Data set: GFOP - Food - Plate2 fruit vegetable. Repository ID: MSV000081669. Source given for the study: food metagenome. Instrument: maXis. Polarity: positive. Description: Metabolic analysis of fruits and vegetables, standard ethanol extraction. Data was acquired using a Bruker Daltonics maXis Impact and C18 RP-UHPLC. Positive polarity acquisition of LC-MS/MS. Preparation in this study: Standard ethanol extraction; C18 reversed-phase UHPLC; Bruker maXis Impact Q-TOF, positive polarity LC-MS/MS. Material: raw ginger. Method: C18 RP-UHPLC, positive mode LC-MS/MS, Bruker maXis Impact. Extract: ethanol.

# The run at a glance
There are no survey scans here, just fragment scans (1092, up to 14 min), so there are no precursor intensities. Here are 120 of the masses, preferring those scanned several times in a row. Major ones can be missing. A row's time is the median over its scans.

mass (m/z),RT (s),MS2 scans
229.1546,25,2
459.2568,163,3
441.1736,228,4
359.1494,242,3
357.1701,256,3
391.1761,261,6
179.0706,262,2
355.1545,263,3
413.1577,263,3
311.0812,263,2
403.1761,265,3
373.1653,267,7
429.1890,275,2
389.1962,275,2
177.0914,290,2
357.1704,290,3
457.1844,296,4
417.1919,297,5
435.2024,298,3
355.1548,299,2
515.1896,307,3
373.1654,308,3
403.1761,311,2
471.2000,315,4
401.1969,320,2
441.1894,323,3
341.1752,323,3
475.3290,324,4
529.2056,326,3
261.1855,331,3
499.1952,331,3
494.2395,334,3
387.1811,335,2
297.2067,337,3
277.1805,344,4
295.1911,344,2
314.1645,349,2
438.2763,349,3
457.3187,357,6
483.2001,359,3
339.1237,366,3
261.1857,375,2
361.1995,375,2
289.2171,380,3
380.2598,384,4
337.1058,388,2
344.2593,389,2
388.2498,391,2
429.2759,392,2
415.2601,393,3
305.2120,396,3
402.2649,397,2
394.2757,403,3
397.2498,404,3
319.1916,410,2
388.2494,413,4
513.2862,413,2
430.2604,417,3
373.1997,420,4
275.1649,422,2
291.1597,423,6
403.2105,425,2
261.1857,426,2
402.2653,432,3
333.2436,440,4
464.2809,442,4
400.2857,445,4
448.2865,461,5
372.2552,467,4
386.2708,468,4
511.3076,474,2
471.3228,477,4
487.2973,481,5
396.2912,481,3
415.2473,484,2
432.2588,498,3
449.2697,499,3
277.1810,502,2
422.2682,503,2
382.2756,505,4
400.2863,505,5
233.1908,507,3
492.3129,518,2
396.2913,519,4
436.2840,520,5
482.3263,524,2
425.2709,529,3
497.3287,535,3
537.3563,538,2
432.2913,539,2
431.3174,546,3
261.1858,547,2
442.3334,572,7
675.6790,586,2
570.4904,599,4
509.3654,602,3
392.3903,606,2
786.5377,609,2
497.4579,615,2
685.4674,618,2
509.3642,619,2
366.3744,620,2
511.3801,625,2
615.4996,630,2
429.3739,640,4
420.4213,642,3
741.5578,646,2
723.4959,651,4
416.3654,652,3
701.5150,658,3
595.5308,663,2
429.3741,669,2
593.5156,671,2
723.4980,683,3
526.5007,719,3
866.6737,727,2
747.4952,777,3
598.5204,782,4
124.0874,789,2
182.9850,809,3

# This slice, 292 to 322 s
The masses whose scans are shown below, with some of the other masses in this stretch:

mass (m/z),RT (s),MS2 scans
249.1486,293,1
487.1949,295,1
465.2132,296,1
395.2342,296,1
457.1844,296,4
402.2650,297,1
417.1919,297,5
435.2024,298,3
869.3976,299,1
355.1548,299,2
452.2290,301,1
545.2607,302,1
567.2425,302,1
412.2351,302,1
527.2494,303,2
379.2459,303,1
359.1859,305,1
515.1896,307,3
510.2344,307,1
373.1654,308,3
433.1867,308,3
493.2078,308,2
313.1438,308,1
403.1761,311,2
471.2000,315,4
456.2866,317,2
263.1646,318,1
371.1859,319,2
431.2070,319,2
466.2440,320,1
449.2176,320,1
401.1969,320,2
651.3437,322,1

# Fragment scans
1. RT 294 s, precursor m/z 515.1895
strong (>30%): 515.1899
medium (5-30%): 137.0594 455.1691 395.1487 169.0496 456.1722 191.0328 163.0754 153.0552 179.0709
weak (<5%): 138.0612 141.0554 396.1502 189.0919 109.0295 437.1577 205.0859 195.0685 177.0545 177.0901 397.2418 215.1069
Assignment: Likely formula C25H32O10 ([M+Na]+, ion C25H32NaO10+). Likely class: Diarylheptanoids.
Fragment ions: 515.1899 C25H32NaO10+ (precursor); 455.1691 C23H28NaO8+; 437.1577 C23H26NaO7+; 215.1069 C14H15O2+; 205.0859 C12H13O3+; 191.0328 C8H8NaO4+; 189.0919 C12H13O2+; 179.0709 C10H11O3+; 177.0901 C9H14NaO2+; 177.0545 C10H9O3+; 169.0496 C8H9O4+; 163.0754 C10H11O2+; 153.0552 C8H9O3+; 141.0554 C7H9O3+; 109.0295 C6H5O2+

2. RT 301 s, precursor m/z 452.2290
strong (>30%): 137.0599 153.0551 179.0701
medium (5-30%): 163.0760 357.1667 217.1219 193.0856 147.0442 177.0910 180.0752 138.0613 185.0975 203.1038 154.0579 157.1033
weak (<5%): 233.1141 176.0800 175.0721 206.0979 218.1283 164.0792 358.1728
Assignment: Likely formula C23H30O8 ([M+NH4]+, ion C23H34NO8+). Likely class: Diarylheptanoids.
Fragment ions: 193.0856 C11H13O3+; 185.0975 C13H13O+; 179.0701 C10H11O3+; 177.0910 C11H13O2+; 163.0760 C10H11O2+; 153.0551 C8H9O3+; 147.0442 C9H7O2+

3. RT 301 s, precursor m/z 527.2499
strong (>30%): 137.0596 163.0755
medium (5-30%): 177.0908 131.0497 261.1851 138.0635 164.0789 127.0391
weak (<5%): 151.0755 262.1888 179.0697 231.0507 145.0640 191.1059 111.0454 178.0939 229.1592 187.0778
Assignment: Ion formula C26H39O11+; adduct and structure open.
Fragment ions: 261.1851 C17H25O2+; 231.0507 C9H11O7+; 177.0908 C11H13O2+; 163.0755 C10H11O2+; 151.0755 C9H11O2+; 131.0497 C9H7O+; 127.0391 C6H7O3+

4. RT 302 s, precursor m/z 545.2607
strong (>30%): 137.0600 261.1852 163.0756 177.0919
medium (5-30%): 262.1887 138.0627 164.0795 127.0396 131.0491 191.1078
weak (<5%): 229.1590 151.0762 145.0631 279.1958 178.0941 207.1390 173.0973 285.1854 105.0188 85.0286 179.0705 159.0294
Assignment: Ion formula C26H41O12+; adduct and structure open. Another ion of the same compound would help confirm this.
Fragment ions: 261.1852 C17H25O2+; 229.1590 C16H21O+; 191.1078 C12H15O2+; 177.0919 C11H13O2+; 163.0756 C10H11O2+; 151.0762 C9H11O2+; 131.0491 C9H7O+; 127.0396 C6H7O3+

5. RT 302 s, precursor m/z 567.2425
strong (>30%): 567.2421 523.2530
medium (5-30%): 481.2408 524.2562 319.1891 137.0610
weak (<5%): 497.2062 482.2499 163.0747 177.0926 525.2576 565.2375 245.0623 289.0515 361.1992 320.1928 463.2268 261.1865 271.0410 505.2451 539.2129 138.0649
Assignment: Likely formula C26H40O12 ([M+Na]+, ion C26H40NaO12+).
Fragment ions: 523.2530 C25H40NaO10+; 481.2408 C23H38NaO9+; 319.1891 C17H28NaO4+

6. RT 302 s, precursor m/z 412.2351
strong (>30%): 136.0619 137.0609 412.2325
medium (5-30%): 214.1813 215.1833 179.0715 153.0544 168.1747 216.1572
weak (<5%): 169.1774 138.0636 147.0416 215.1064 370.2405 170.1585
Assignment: [M+H]+ of C22H29N5O3; best candidate, uncertain: CCCCCC(CC(=O)CCc1ccc(O)c(OC)c1)n1cnc2c(N)ncnc21. Likely class: Imidazopyrimidines.
Ranked candidates for C22H29N5O3 [M+H]+: CCCCCC(CC(=O)CCc1ccc(O)c(OC)c1)n1cnc2c(N)ncnc21, p=0.63; not listed, p=0.37
Fragment ions: 412.2325 C22H30N5O3+ (precursor); 215.1064 C14H15O2+; 214.1813 C12H24NO2+; 179.0715 C10H11O3+; 168.1747 C11H22N+; 153.0544 C8H9O3+; 136.0619 C5H6N5+

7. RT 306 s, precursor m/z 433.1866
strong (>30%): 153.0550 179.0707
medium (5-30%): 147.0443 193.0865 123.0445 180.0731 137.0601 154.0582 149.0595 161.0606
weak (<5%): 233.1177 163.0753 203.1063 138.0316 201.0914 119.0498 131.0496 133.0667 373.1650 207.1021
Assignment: Likely formula C23H28O8 ([M+H]+, ion C23H29O8+). Likely class: Diarylheptanoids.
Fragment ions: 233.1177 C14H17O3+; 193.0865 C11H13O3+; 179.0707 C10H11O3+; 161.0606 C10H9O2+; 153.0550 C8H9O3+; 149.0595 C9H9O2+; 147.0443 C9H7O2+; 123.0445 C7H7O2+

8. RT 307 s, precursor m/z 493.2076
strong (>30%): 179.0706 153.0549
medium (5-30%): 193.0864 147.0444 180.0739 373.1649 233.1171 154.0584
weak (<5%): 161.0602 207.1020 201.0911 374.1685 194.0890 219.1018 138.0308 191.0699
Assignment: This mass peaks at the same time as that of scan 1, and the two masses fit one molecule, C25H32O10, as [M+Na]+ there and [M+H]+ here. That would make the ion C25H33O10+.
Ranked candidates for C25H32O10 [M+H]+: COc1cc(CCC(CC(CCc2cc(O)c(O)c(OC)c2)OC(C)=O)OC(C)=O)cc(O)c1O (in silico), p=0.11; COc1cc(CCC(CC(CCc2ccc(O)c(OC)c2O)OC(C)=O)OC(C)=O)cc(O)c1O, p=0.05; not listed, p=0.84
Fragment ions: 373.1649 C21H25O6+; 233.1171 C14H17O3+; 193.0864 C11H13O3+; 179.0706 C10H11O3+; 153.0549 C8H9O3+; 147.0444 C9H7O2+

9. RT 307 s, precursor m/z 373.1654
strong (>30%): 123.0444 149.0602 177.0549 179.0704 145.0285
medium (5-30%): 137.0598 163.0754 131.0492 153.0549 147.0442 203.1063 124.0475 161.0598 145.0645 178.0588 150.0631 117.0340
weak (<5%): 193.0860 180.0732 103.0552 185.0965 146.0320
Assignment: Likely formula C21H24O6 ([M+H]+, ion C21H25O6+).
Fragment ions: 203.1063 C13H15O2+; 193.0860 C11H13O3+; 179.0704 C10H11O3+; 177.0549 C10H9O3+; 163.0754 C10H11O2+; 161.0598 C10H9O2+; 153.0549 C8H9O3+; 149.0602 C9H9O2+; 147.0442 C9H7O2+; 145.0645 C10H9O+; 145.0285 C9H5O2+; 131.0492 C9H7O+; 123.0444 C7H7O2+; 117.0340 C8H5O+; 103.0552 C8H7+

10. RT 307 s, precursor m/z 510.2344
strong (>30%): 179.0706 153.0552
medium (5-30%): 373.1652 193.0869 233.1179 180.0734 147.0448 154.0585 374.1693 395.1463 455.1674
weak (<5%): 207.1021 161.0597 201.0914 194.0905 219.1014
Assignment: This mass peaks at the same time as that of scan 1, and together they fit one molecule, C25H32O10, as [M+Na]+ there and [M+NH4]+ here. So this ion is probably C25H36NO10+.
Ranked candidates for C25H32O10 [M+NH4]+: COc1cc(CCC(CC(CCc2cc(O)c(O)c(OC)c2)OC(C)=O)OC(C)=O)cc(O)c1O (in silico), p=0.07; COc1cc(CCC(CC(CCc2ccc(O)c(OC)c2O)OC(C)=O)OC(C)=O)cc(O)c1O, p=0.06; not listed, p=0.87
Fragment ions: 373.1652 C21H25O6+; 233.1179 C14H17O3+; 207.1021 C12H15O3+; 193.0869 C11H13O3+; 179.0706 C10H11O3+; 153.0552 C8H9O3+; 147.0448 C9H7O2+

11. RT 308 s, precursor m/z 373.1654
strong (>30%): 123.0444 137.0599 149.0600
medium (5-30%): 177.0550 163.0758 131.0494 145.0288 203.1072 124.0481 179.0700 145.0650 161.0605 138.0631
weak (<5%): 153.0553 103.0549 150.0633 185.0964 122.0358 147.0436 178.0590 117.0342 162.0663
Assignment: Likely formula C21H24O6 ([M+H]+, ion C21H25O6+).
Fragment ions: 203.1072 C13H15O2+; 179.0700 C10H11O3+; 177.0550 C10H9O3+; 163.0758 C10H11O2+; 161.0605 C10H9O2+; 153.0553 C8H9O3+; 149.0600 C9H9O2+; 145.0650 C10H9O+; 145.0288 C9H5O2+; 131.0494 C9H7O+; 123.0444 C7H7O2+; 103.0549 C8H7+

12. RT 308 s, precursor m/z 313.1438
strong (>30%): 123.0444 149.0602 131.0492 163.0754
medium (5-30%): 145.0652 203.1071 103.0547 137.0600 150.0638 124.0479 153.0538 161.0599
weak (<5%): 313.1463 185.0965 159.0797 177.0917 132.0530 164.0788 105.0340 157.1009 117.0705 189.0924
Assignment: Ion formula C19H21O4+; adduct and structure open.
Fragment ions: 313.1463 C19H21O4+ (precursor); 203.1071 C13H15O2+; 185.0965 C13H13O+; 177.0917 C11H13O2+; 163.0754 C10H11O2+; 161.0599 C10H9O2+; 149.0602 C9H9O2+; 145.0652 C10H9O+; 131.0492 C9H7O+; 123.0444 C7H7O2+; 103.0547 C8H7+

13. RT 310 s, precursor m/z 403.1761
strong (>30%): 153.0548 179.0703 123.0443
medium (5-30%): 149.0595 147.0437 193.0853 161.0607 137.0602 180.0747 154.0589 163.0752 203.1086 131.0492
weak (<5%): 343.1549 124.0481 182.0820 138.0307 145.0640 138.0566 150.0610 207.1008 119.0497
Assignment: Likely formula C22H26O7 ([M+H]+, ion C22H27O7+). Likely class: Diarylheptanoids.
Ranked candidates for C22H28O8 [M+H-H2O]+: COc1cc(CCC(CC(O)CCc2ccc(O)c(O)c2)OC(C)=O)cc(O)c1O, p=0.13; COc1cc(CCC(O)CC(CCc2ccc(O)c(O)c2)OC(C)=O)cc(O)c1O, p=0.08; not listed, p=0.79
Fragment ions: 343.1549 C20H23O5+; 179.0703 C10H11O3+; 163.0752 C10H11O2+; 161.0607 C10H9O2+; 153.0548 C8H9O3+; 149.0595 C9H9O2+; 147.0437 C9H7O2+; 131.0492 C9H7O+; 123.0443 C7H7O2+

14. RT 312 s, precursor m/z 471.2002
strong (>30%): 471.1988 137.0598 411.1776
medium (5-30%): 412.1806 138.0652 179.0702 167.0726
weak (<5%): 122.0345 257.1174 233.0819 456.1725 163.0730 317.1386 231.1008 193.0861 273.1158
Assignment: Likely formula C24H32O8 ([M+Na]+, ion C24H32NaO8+).
Fragment ions: 471.1988 C24H32NaO8+ (precursor); 411.1776 C22H28NaO6+; 179.0702 C10H11O3+

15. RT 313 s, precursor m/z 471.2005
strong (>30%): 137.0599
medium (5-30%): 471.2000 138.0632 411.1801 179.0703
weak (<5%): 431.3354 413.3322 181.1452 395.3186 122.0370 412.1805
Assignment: Likely formula C24H32O8 ([M+Na]+, ion C24H32NaO8+).
Fragment ions: 471.2000 C24H32NaO8+ (precursor); 411.1801 C22H28NaO6+; 179.0703 C10H11O3+

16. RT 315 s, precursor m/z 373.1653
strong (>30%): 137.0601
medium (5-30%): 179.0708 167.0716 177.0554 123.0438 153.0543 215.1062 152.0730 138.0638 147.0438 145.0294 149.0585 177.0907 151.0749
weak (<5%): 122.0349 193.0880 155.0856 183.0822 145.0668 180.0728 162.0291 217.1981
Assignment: [M+H]+ of C21H24O6; a weak lead is Tetrahydrocurcumin, COc1cc(CCC(=O)CC(=O)CCc2ccc(O)c(OC)c2)ccc1O or something close to it. Likely class: Diarylheptanoids.
Fragment ions: 179.0708 C10H11O3+; 177.0907 C11H13O2+; 177.0554 C10H9O3+; 167.0716 C9H11O3+; 153.0543 C8H9O3+; 151.0749 C9H11O2+; 147.0438 C9H7O2+; 145.0294 C9H5O2+; 123.0438 C7H7O2+

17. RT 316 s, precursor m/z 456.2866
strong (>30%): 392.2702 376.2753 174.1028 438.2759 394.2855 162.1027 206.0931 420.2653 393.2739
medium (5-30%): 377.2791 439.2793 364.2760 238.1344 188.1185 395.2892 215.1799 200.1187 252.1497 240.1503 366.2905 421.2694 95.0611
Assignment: Ion formula probably C26H38N3O4+.
Fragment ions: 438.2759 C26H36N3O3+; 420.2653 C26H34N3O2+; 394.2855 C25H36N3O+; 392.2702 C25H34N3O+; 376.2753 C25H34N3+; 366.2905 C24H36N3+; 364.2760 C24H34N3+; 252.1497 C16H18N3+; 240.1503 C15H18N3+; 238.1344 C15H16N3+; 215.1799 C16H23+; 206.0931 C10H12N3O2+; 200.1187 C12H14N3+; 188.1185 C11H14N3+; 174.1028 C10H12N3+; 162.1027 C9H12N3+; 95.0611 C5H7N2+

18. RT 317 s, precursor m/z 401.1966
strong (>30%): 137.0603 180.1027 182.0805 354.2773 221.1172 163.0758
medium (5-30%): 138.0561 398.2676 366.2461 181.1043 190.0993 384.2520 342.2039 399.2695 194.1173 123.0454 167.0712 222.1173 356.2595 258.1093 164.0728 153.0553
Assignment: Ion formula probably C23H29O6+. Much of the strong signal is not assigned to this ion.

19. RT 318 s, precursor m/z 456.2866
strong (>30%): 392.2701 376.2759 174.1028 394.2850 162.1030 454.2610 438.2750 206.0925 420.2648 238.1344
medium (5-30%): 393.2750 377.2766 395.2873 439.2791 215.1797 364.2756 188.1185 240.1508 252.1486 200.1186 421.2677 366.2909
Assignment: Ion formula probably C26H38N3O4+.
Fragment ions: 438.2750 C26H36N3O3+; 420.2648 C26H34N3O2+; 394.2850 C25H36N3O+; 392.2701 C25H34N3O+; 376.2759 C25H34N3+; 366.2909 C24H36N3+; 364.2756 C24H34N3+; 252.1486 C13H20N2O3+•; 240.1508 C15H18N3+; 238.1344 C15H16N3+; 215.1797 C16H23+; 206.0925 C10H12N3O2+; 200.1186 C12H14N3+; 188.1185 C11H14N3+; 174.1028 C10H12N3+; 162.1030 C9H12N3+

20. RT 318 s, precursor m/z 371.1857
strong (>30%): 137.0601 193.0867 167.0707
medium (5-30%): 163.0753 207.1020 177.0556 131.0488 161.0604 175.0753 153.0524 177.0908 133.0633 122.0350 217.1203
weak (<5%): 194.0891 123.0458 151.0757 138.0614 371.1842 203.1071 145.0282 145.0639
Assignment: Ion formula C22H27O5+; adduct and structure open.
Fragment ions: 371.1842 C22H27O5+ (precursor); 207.1020 C12H15O3+; 203.1071 C13H15O2+; 193.0867 C11H13O3+; 177.0908 C11H13O2+; 177.0556 C10H9O3+; 175.0753 C11H11O2+; 167.0707 C9H11O3+; 163.0753 C10H11O2+; 161.0604 C10H9O2+; 151.0757 C9H11O2+; 131.0488 C9H7O+

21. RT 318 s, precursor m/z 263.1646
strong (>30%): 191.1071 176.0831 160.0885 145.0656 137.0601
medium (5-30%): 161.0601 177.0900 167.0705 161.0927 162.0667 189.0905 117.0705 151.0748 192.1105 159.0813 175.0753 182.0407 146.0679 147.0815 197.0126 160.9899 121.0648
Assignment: Ion formula C16H23O3+; adduct and structure open.
Fragment ions: 191.1071 C12H15O2+; 176.0831 C11H12O2+•; 175.0753 C11H11O2+; 167.0705 C9H11O3+; 161.0601 C10H9O2+; 160.0885 C11H12O+•; 159.0813 C11H11O+; 147.0815 C10H11O+; 145.0656 C10H9O+; 121.0648 C8H9O+; 117.0705 C9H9+

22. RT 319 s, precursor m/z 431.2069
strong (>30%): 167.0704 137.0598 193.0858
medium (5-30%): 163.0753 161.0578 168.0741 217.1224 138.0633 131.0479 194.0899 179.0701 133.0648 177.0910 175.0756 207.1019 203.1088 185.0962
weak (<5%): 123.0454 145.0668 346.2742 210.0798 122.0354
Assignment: Comes out with scan 14, and the two masses fit one molecule, C24H32O8, as [M+Na]+ there and [M+H-H2O]+ here. So this ion is probably C24H31O7+.
Fragment ions: 217.1224 C14H17O2+; 207.1019 C12H15O3+; 193.0858 C11H13O3+; 185.0962 C13H13O+; 179.0701 C10H11O3+; 177.0910 C11H13O2+; 175.0756 C11H11O2+; 167.0704 C9H11O3+; 163.0753 C10H11O2+; 133.0648 C9H9O+

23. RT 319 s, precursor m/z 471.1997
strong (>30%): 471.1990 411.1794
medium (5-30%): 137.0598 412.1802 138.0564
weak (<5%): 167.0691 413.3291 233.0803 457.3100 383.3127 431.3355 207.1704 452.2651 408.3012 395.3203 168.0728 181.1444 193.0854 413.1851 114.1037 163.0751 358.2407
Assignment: Ion formula C24H32NaO8+; adduct and structure open.
Fragment ions: 471.1990 C24H32NaO8+ (precursor); 411.1794 C22H28NaO6+; 167.0691 C7H12NaO3+; 163.0751 C10H11O2+

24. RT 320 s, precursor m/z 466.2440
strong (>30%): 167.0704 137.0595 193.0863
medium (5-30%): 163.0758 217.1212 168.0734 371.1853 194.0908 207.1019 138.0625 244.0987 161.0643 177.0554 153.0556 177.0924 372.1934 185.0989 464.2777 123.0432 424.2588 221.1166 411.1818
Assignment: Appears at about the same time as scan 14, and the two masses fit one molecule, C24H32O8, as [M+Na]+ there and [M+NH4]+ here. That would make the ion C24H36NO8+.
Ranked candidates for C24H32O8 [M+NH4]+: COc1cc(CCC(CC(O)CCc2cc(OC)c(O)c(OC)c2)OC(C)=O)ccc1O (in silico), p=0.07; COc1cc(CCC(O)CC(CCc2cc(OC)c(O)c(OC)c2)OC(C)=O)ccc1O (in silico), p=0.03; not listed, p=0.90
Fragment ions: 371.1853 C22H27O5+; 207.1019 C12H15O3+; 193.0863 C11H13O3+; 177.0924 C11H13O2+; 177.0554 C10H9O3+; 167.0704 C9H11O3+; 163.0758 C10H11O2+; 153.0556 C8H9O3+

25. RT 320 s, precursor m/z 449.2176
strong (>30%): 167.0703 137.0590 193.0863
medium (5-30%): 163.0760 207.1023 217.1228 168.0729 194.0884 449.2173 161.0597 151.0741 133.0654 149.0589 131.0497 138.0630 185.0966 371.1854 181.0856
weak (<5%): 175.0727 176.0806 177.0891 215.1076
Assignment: Appears at about the same time as scan 14, and together they fit one molecule, C24H32O8, as [M+Na]+ there and [M+H]+ here. The ion is then C24H33O8+.
Ranked candidates for C24H32O8 [M+H]+: COc1cc(CCC(CC(O)CCc2cc(OC)c(O)c(OC)c2)OC(C)=O)ccc1O (in silico), p=0.07; COc1cc(CCC(O)CC(CCc2cc(OC)c(O)c(OC)c2)OC(C)=O)ccc1O (in silico), p=0.03; not listed, p=0.90
Fragment ions: 449.2173 C24H33O8+ (precursor); 371.1854 C22H27O5+; 217.1228 C14H17O2+; 215.1076 C14H15O2+; 207.1023 C12H15O3+; 193.0863 C11H13O3+; 185.0966 C13H13O+; 181.0856 C10H13O3+; 167.0703 C9H11O3+; 163.0760 C10H11O2+; 161.0597 C10H9O2+; 133.0654 C9H9O+; 131.0497 C9H7O+

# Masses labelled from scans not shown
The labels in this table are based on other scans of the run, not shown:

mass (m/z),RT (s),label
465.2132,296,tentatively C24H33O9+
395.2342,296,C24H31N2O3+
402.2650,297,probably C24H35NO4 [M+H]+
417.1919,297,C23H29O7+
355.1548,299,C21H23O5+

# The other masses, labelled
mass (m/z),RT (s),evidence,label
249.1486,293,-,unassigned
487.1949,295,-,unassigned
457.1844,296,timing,probably [M+Na]+ of the molecule that gives 452.2290 (C23H30O8)
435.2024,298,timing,probably [M+H]+ of the molecule that gives 452.2290 (C23H30O8)
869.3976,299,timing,probably [2M+H]+ of the molecule that gives 452.2290 (C23H30O8)
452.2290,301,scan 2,probably C23H30O8 [M+NH4]+
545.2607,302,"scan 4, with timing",probably [M+H]+ of the molecule that gives 567.2425 (C26H40O12)
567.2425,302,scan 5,probably C26H40O12 [M+Na]+
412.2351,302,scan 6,"tentatively CCCCCC(CC(=O)CCc1ccc(O)c(OC)c1)n1cnc2c(N)ncnc21, C22H29N5O3 [M+H]+"
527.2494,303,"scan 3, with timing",probably [M+H-H2O]+ of the molecule that gives 567.2425 (C26H40O12)
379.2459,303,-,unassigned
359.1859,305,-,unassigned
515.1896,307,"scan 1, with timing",probably [M+Na]+ of the molecule that gives 493.2078 (C25H32O10)
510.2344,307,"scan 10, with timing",probably [M+NH4]+ of the molecule that gives 493.2078 (C25H32O10)
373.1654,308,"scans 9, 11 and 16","tentatively Tetrahydrocurcumin or an isomer, C21H24O6 [M+H]+"
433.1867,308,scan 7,probably C23H28O8 [M+H]+
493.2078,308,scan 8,probably C25H32O10 [M+H]+
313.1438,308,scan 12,C19H21O4+
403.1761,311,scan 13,probably C22H26O7 [M+H]+
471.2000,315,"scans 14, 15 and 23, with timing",probably [M+Na]+ of the molecule that gives 449.2176 (C24H32O8)
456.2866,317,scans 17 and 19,tentatively C26H38N3O4+
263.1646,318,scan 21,C16H23O3+
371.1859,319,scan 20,C22H27O5+
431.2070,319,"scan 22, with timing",probably [M+H-H2O]+ of the molecule that gives 449.2176 (C24H32O8)
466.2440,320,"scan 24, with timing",probably [M+NH4]+ of the molecule that gives 449.2176 (C24H32O8)
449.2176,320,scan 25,probably C24H32O8 [M+H]+
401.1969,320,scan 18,tentatively C23H29O6+ (the spectrum may be mixed)
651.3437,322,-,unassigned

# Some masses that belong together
- At 301 s, 4 masses probably come from one molecule, C23H30O8: 452.2290 [M+NH4]+, 435.2024 [M+H]+, 457.1844 [M+Na]+ and 869.3976 [2M+H]+.
- At 302 s, 3 masses probably come from one molecule, C26H40O12: 567.2425 [M+Na]+, 545.2607 [M+H]+ and 527.2494 [M+H-H2O]+.
- At 308 s, 3 masses probably come from one molecule, C25H32O10: 493.2078 [M+H]+, 515.1896 [M+Na]+ and 510.2344 [M+NH4]+.
- At 320 s, 4 masses probably come from one molecule, C24H32O8: 449.2176 [M+H]+, 471.2000 [M+Na]+, 466.2440 [M+NH4]+ and 431.2070 [M+H-H2O]+.